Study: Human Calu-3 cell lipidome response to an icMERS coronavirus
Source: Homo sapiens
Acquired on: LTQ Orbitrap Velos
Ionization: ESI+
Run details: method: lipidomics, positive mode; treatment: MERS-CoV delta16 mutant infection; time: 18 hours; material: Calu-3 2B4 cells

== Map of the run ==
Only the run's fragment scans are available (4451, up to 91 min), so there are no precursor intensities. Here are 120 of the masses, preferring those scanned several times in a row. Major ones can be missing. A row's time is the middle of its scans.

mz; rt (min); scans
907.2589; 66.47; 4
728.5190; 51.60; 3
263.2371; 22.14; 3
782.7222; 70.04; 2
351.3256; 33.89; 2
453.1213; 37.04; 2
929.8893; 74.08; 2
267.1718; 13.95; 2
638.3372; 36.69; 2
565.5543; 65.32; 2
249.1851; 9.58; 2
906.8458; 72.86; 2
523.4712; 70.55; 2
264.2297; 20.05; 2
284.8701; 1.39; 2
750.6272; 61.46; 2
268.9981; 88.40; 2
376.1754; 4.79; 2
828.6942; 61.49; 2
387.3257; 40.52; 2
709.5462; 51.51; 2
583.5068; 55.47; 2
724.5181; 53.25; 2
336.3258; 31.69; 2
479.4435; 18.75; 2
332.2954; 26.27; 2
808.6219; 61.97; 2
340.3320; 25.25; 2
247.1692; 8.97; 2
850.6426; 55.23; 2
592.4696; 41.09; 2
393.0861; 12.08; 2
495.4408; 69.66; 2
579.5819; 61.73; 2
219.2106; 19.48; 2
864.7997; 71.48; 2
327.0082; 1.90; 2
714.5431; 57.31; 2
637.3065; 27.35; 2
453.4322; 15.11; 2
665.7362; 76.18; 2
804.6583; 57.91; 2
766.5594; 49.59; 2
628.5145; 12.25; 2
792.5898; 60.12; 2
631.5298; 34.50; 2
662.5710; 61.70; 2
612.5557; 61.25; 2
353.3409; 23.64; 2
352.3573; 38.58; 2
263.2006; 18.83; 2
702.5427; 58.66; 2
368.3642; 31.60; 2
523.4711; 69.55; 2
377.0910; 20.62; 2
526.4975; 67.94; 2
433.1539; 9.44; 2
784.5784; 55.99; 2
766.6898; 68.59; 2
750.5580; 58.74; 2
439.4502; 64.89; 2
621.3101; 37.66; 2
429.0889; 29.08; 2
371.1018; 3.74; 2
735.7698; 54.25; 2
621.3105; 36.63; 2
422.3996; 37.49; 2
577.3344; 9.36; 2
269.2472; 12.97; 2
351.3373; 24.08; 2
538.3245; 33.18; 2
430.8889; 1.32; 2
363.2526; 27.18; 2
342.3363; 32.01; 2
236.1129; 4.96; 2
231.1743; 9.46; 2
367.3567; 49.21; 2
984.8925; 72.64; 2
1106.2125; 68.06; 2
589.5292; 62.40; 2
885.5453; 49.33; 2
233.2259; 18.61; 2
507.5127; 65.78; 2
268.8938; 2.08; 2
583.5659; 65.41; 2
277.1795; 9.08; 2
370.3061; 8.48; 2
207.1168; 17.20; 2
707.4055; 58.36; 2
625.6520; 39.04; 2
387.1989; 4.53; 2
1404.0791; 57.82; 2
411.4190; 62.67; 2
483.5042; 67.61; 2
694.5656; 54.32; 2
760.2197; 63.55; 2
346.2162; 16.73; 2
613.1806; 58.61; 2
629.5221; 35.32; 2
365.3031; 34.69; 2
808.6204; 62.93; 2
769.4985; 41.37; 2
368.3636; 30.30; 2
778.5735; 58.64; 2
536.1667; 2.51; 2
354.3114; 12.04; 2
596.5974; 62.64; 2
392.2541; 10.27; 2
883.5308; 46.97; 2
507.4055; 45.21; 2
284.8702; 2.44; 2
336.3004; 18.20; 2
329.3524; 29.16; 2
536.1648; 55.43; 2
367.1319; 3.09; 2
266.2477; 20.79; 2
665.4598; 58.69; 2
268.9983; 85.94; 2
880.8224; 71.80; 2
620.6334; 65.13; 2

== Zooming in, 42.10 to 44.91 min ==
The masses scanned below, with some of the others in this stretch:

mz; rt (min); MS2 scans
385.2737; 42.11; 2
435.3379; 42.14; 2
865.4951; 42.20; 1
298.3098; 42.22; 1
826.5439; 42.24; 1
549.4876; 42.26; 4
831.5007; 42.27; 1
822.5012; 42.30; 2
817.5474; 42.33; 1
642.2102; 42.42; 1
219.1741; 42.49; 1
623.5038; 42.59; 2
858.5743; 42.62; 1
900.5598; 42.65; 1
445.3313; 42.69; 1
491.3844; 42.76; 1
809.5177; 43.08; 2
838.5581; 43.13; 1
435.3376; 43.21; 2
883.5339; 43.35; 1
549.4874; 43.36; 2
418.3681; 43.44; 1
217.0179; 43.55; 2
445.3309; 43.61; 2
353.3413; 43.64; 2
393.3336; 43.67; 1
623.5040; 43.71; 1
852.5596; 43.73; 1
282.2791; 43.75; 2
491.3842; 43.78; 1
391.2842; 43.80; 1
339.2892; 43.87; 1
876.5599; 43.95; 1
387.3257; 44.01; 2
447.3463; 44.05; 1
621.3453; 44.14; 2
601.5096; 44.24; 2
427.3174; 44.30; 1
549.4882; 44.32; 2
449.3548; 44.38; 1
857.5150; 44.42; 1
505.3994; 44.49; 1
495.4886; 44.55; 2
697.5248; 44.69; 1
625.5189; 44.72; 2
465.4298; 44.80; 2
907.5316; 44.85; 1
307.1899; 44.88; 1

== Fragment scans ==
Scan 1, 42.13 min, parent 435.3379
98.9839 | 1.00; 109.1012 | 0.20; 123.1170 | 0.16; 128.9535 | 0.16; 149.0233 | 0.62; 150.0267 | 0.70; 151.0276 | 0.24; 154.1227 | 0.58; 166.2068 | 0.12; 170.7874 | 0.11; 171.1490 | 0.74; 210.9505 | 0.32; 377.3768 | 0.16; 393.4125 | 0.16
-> By mass alone: 154.1227 C9H16NO+, 123.1170 C9H15+, 109.1012 C8H13+.

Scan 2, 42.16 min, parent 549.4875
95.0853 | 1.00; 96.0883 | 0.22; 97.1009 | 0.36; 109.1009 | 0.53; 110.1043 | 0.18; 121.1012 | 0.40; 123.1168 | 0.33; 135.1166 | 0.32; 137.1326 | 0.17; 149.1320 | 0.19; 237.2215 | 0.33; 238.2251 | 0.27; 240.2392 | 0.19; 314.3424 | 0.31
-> C35H65O4+; most likely C35H66O5 as [M+H-H2O]+. No structure assigned. Estimated probability 0.87.
Peak assignments:
237.2215 = C16H29O+
149.1320 = C11H17+
137.1326 = C10H17+
135.1166 = C10H15+
123.1168 = C9H15+
121.1012 = C9H13+
109.1009 = C8H13+
97.1009 = C7H13+
95.0853 = C7H11+

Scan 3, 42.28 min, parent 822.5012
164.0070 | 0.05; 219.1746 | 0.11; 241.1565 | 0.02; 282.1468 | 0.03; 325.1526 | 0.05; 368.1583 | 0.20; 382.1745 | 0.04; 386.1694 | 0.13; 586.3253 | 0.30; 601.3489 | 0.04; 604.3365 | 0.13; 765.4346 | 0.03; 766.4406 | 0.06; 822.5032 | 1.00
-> C48H69N3NaO7+; most likely C48H69N3O7 as [M+Na]+. No structure assigned. Estimated probability 0.89.
Chance of each structure for C48H69N3O7 [M+Na]+:
0.07 CC(C)(C)c1cc(Cn2c(=O)n(Cc3cc(C(C)(C)C)c(O)c(C(C)(C)C)c3)c(=O)n(Cc3cc(C(C)(C)C)c(O)c(C(C)(C)CO)c3)c2=O)cc(C(C)(C)C)c1O (in silico)
0.04 CC(C)(C)c1cc(Cn2c(=O)n(Cc3cc(C(C)(C)C)c(O)c(C(C)(C)C)c3)c(=O)n(C(O)c3cc(C(C)(C)C)c(O)c(C(C)(C)C)c3)c2=O)cc(C(C)(C)C)c1O (in silico)
0.04 CC(C)(C)c1cc(Cn2c(=O)n(Cc3cc(C(C)(C)C)c(O)c(C(C)(C)C)c3)c(=O)n(Cc3cc(C(C)(C)C)c(O)c(C(C)(C)C)c3O)c2=O)cc(C(C)(C)C)c1O (in silico)
0.85 none of these
Peak assignments:
822.5032 = C48H69N3NaO7+ (precursor)
766.4406 = C44H61N3NaO7+
601.3489 = C36H50NaO6+
386.1694 = C18H25N3NaO5+
368.1583 = C18H23N3NaO4+
325.1526 = C17H22N2NaO3+
282.1468 = C16H21NNaO2+
241.1565 = C15H22NaO+
219.1746 = C15H23O+
164.0070 = C4H3N3NaO3+

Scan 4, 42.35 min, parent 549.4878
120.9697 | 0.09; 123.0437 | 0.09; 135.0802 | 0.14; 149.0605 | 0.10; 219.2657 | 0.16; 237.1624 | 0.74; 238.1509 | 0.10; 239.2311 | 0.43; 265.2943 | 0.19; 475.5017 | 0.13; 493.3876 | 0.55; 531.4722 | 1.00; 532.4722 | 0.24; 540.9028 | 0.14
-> Ion formula probably C35H65O4+.

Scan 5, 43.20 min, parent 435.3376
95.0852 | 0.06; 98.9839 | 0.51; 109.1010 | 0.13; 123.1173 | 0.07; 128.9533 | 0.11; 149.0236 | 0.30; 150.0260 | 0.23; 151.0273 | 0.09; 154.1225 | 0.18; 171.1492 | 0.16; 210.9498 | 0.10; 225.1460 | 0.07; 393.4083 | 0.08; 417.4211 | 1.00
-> By mass alone: 171.1492 C9H19N2O+, 154.1225 C9H16NO+, 123.1173 C9H15+, 109.1010 C8H13+, 95.0852 C7H11+.

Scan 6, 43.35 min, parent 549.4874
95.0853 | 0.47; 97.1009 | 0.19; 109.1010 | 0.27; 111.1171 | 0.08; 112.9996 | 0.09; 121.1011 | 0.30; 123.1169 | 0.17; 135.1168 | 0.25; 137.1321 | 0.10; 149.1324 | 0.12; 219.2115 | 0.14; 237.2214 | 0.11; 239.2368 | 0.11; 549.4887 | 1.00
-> C35H65O4+; most likely C35H66O5 as [M+H-H2O]+. No structure assigned. Estimated probability 0.89. Likely class: Glycerolipids.
Peak assignments:
549.4887 = C35H65O4+ (precursor)
239.2368 = C16H31O+
237.2214 = C16H29O+
219.2115 = C16H27+
149.1324 = C11H17+
137.1321 = C10H17+
135.1168 = C10H15+
123.1169 = C9H15+
121.1011 = C9H13+
111.1171 = C8H15+
109.1010 = C8H13+
97.1009 = C7H13+
95.0853 = C7H11+

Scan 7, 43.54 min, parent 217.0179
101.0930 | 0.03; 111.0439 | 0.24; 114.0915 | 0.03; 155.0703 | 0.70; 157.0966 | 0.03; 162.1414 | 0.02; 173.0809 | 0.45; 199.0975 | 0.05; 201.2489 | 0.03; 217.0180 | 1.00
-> By mass alone: 111.0439 C6H7O2+.

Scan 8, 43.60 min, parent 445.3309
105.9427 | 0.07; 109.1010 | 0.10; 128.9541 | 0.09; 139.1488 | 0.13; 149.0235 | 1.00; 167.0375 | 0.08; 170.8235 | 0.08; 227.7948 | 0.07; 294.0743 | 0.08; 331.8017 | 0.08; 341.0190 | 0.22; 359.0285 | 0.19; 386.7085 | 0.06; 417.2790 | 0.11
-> Ion formula probably C28H45O4+. A better scan would help confirm this. Estimated probability 0.83.
Peak assignments:
149.0235 = C8H5O3+
139.1488 = C10H19+
109.1010 = C8H13+

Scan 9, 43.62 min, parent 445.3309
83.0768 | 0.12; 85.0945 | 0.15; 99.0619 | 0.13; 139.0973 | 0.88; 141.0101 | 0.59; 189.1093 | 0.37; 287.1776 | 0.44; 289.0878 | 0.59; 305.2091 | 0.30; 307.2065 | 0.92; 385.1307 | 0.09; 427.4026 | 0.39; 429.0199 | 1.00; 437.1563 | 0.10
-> Ion formula probably C28H45O4+. A better scan would help confirm this. Some main peaks are unassigned, so the spectrum may be mixed.

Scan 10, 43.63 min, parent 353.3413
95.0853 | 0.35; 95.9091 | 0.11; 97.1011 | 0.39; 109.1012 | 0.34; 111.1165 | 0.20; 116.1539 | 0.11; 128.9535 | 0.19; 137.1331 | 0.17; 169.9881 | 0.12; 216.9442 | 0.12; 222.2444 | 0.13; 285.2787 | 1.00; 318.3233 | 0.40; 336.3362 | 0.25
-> Ion formula probably C23H45O2+. A better scan would help confirm this. Estimated probability 0.72.
Peak assignments:
285.2787 = C18H37O2+
137.1331 = C10H17+
111.1165 = C8H15+
109.1012 = C8H13+
97.1011 = C7H13+
95.0853 = C7H11+

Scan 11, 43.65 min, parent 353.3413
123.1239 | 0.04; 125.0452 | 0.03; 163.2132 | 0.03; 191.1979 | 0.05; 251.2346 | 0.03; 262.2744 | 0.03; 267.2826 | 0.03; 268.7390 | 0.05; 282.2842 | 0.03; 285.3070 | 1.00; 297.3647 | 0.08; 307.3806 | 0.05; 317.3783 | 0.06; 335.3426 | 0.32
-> Ion formula C23H45O2+; adduct and structure open. A better scan would help confirm this. Some main peaks are unassigned, so the spectrum may be mixed.

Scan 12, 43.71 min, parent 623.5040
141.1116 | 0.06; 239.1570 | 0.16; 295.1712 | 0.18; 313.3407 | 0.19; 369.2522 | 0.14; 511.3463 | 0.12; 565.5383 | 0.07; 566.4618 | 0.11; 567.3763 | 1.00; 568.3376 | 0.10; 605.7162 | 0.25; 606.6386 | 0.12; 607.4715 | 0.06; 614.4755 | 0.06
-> Ion formula probably C41H67O4+. A better scan would help confirm this. Some main peaks are unassigned, so the spectrum may be mixed.

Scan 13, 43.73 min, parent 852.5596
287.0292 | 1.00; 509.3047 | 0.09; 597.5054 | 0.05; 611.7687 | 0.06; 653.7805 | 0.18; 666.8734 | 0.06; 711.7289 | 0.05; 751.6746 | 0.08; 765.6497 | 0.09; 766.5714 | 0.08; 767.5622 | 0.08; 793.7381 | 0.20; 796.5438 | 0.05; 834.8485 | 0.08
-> Ion formula probably C43H83NO13P+. Another ion of the same compound would help confirm this.

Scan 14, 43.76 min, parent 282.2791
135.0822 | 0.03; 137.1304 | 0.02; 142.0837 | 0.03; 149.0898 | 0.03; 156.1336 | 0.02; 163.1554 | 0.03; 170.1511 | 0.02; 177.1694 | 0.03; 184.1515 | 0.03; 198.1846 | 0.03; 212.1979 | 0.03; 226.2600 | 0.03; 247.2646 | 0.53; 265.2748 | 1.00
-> Ion formula C18H36NO+; adduct and structure open. A better scan would help confirm this.

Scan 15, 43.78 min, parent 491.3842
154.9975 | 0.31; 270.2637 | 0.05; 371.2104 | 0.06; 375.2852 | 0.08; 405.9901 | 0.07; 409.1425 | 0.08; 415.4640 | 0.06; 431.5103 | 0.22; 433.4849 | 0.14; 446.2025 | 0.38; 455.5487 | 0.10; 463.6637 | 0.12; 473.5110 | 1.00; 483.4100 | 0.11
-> Ion formula probably C29H51N2O4+. A better scan would help confirm this. Some main peaks are unassigned, so the spectrum may be mixed.

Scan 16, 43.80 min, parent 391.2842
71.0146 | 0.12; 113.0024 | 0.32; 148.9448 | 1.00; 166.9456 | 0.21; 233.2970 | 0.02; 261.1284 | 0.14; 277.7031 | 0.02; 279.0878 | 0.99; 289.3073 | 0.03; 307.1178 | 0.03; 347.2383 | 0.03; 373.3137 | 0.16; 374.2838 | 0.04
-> Ion formula probably C24H39O4+. A better scan would help confirm this. Some main peaks are unassigned, so the spectrum may be mixed.

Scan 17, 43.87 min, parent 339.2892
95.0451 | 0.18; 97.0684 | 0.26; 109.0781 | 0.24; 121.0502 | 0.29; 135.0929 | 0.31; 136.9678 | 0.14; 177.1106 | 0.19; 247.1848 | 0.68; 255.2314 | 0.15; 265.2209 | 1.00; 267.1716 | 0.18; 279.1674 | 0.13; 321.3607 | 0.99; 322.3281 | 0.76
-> Ion formula C21H39O3+; adduct and structure open. A better scan would help confirm this.

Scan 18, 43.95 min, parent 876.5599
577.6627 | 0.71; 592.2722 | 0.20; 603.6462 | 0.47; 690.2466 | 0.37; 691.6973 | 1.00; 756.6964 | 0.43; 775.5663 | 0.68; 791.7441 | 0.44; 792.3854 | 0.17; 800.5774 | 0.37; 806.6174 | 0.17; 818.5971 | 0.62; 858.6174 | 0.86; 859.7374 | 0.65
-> Ion formula probably C45H83NO13P+. Some main peaks are unassigned, so the spectrum may be mixed.

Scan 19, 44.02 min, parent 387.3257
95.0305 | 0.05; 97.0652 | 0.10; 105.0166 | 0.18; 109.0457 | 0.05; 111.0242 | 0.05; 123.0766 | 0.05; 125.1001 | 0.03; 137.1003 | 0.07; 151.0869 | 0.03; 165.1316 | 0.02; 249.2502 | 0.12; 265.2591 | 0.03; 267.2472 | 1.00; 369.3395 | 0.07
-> Ion formula C26H43O2+; adduct and structure open. A better scan would help confirm this. Some main peaks are unassigned, so the spectrum may be mixed.

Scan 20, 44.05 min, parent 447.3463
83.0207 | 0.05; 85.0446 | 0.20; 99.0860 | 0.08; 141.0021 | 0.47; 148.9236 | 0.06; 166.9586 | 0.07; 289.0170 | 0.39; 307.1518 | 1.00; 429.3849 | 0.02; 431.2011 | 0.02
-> Ion formula probably C28H47O4+. A better scan would help confirm this. Some main peaks are unassigned, so the spectrum may be mixed.

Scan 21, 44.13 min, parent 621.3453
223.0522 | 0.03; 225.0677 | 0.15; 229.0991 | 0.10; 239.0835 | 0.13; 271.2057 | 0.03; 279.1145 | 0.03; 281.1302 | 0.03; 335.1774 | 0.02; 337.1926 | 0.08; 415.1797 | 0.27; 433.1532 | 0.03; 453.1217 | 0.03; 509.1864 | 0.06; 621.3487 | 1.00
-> Formula candidates: C34H55O6P2+, score 0.57. The first would be C34H54O6P2 as [M+H]+. Under C34H55O6P2+: assigned ions: 415.1797 C20H33O5P2+, 337.1926 C19H30O3P+, 335.1774 C19H28O3P+, 281.1302 C15H22O3P+, 279.1145 C15H20O3P+, 271.2057 C19H27O+, 239.0835 C12H16O3P+, 229.0991 C11H18O3P+, 225.0677 C11H14O3P+, 223.0522 C11H12O3P+.

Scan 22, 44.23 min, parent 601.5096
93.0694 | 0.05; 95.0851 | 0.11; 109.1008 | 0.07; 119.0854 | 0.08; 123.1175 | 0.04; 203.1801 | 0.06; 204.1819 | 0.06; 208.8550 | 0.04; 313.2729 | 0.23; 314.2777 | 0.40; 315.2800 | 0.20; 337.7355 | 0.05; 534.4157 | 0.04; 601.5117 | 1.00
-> By mass alone: 123.1175 C9H15+, 119.0854 C9H11+, 109.1008 C8H13+, 95.0851 C7H11+, 93.0694 C7H9+.

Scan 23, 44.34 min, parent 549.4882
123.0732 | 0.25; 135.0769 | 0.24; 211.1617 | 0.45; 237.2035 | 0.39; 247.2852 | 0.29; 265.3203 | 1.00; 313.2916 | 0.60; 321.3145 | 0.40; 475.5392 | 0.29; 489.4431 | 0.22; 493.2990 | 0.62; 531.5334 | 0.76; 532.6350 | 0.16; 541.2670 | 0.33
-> Ion formula C35H65O4+; adduct and structure open. A better scan would help confirm this.

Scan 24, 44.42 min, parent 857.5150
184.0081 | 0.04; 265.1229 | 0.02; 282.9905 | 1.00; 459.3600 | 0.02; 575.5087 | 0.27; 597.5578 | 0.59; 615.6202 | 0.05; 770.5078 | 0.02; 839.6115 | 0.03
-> Ion formula probably C43H79NaO13P+. A better scan would help confirm this.

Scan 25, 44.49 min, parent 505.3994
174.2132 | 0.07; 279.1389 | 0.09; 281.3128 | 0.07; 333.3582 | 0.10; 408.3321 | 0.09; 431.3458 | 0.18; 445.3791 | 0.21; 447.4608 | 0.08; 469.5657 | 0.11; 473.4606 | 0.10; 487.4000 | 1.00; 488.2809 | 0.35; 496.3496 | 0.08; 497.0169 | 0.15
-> Ion formula probably C30H53N2O4+. A better scan would help confirm this.

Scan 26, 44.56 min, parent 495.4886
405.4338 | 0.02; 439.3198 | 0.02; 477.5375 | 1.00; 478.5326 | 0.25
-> Ion formula C31H63N2O2+; adduct and structure open. A better scan would help confirm this. Some main peaks are unassigned, so the spectrum may be mixed.

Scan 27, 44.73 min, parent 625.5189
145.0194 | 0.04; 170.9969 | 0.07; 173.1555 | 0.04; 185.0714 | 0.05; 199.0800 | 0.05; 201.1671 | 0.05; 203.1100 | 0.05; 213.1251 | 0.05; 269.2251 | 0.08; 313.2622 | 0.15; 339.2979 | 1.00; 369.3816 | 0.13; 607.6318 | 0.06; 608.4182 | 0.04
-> Ion formula probably C41H69O4+. A better scan would help confirm this. Some main peaks are unassigned, so the spectrum may be mixed.

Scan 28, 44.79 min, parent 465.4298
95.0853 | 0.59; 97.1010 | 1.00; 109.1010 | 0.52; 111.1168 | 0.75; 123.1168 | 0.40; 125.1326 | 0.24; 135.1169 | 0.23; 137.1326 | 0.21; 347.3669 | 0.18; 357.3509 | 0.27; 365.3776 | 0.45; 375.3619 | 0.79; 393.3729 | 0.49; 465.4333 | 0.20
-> Ion formula probably C30H57O3+. Estimated probability 0.58.
Peak assignments:
465.4333 = C30H57O3+ (precursor)
393.3729 = C26H49O2+
375.3619 = C26H47O+
365.3776 = C25H49O+
347.3669 = C25H47+
137.1326 = C10H17+
135.1169 = C10H15+
125.1326 = C9H17+
123.1168 = C9H15+
111.1168 = C8H15+
109.1010 = C8H13+
97.1010 = C7H13+
95.0853 = C7H11+

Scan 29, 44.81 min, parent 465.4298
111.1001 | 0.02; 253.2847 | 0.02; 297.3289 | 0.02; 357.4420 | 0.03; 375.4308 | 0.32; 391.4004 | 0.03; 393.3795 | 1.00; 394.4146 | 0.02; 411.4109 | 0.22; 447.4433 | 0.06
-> Ion formula probably C30H57O3+. Another ion of the same compound would help confirm this. Some main peaks are unassigned, so the spectrum may be mixed.

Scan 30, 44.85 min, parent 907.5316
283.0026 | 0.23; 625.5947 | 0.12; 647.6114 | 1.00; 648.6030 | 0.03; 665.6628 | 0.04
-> Likely the lipid PI 38:5 (C47H81O13P, [M+Na]+). Another ion of the same compound would help confirm this. Estimated probability 0.87.
Peak assignments:
625.5947 = C43H77O2+

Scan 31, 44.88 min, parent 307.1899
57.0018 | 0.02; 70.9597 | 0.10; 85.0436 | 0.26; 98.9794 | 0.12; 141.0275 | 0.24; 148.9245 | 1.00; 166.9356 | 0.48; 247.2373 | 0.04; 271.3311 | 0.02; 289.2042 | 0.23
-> Ion formula C18H27O4+; adduct and structure open. A better scan would help confirm this. Some main peaks are unassigned, so the spectrum may be mixed.

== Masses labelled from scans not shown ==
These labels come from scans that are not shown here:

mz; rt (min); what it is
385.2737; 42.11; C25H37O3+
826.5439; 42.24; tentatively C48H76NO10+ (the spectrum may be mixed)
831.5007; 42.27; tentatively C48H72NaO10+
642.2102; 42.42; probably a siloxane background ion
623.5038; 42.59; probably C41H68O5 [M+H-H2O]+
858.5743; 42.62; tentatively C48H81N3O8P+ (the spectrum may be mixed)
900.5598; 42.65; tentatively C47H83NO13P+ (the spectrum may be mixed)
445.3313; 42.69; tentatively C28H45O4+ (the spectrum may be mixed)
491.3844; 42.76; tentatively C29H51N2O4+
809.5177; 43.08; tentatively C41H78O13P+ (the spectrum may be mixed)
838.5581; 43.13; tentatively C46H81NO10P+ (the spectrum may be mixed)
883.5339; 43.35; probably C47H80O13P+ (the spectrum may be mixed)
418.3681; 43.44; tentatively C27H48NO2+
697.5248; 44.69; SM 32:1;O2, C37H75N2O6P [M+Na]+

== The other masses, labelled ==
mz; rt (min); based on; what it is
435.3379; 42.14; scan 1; not assigned
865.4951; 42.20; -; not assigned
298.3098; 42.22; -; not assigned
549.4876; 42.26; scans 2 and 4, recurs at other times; probably C35H66O5 [M+H-H2O]+ (perhaps background, or a peak's tail)
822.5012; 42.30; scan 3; probably C48H69N3O7 [M+Na]+
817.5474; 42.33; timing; probably [M+NH4]+ of the molecule that gives 822.5012 (C48H69N3O7)
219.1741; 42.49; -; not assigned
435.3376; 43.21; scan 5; not assigned
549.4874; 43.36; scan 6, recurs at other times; probably C35H66O5 [M+H-H2O]+ (perhaps background, or a peak's tail)
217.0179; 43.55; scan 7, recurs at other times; not assigned (perhaps background, or a peak's tail)
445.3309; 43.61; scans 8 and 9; tentatively C28H45O4+
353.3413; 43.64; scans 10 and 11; tentatively C23H45O2+
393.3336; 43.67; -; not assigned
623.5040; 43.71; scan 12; tentatively C41H67O4+ (the spectrum may be mixed)
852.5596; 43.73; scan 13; tentatively C43H83NO13P+
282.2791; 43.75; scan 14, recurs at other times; probably C18H36NO+ (perhaps background, or a peak's tail)
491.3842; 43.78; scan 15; tentatively C29H51N2O4+ (the spectrum may be mixed)
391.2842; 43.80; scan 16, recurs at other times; tentatively C24H39O4+ (the spectrum may be mixed) (perhaps background, or a peak's tail)
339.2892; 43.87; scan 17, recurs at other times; probably C21H39O3+ (perhaps background, or a peak's tail)
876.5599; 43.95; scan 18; tentatively C45H83NO13P+ (the spectrum may be mixed)
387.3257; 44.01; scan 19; probably C26H43O2+ (the spectrum may be mixed)
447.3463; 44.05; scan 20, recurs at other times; tentatively C28H47O4+ (the spectrum may be mixed) (perhaps background, or a peak's tail)
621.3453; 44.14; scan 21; not assigned
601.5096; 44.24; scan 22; not assigned
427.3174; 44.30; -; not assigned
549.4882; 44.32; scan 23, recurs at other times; probably C35H65O4+ (perhaps background, or a peak's tail)
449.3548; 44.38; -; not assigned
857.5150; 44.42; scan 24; tentatively C43H79NaO13P+
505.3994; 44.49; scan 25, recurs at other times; tentatively C30H53N2O4+ (perhaps background, or a peak's tail)
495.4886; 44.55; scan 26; probably C31H63N2O2+ (the spectrum may be mixed)
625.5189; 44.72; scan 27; tentatively C41H69O4+ (the spectrum may be mixed)
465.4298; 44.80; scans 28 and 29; tentatively C30H57O3+
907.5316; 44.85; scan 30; likely PI 38:5, C47H81O13P [M+Na]+
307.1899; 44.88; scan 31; probably C18H27O4+ (the spectrum may be mixed)

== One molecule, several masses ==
- At 42.30 min, 2 masses probably come from one molecule, C48H69N3O7: 822.5012 [M+Na]+ and 817.5474 [M+NH4]+.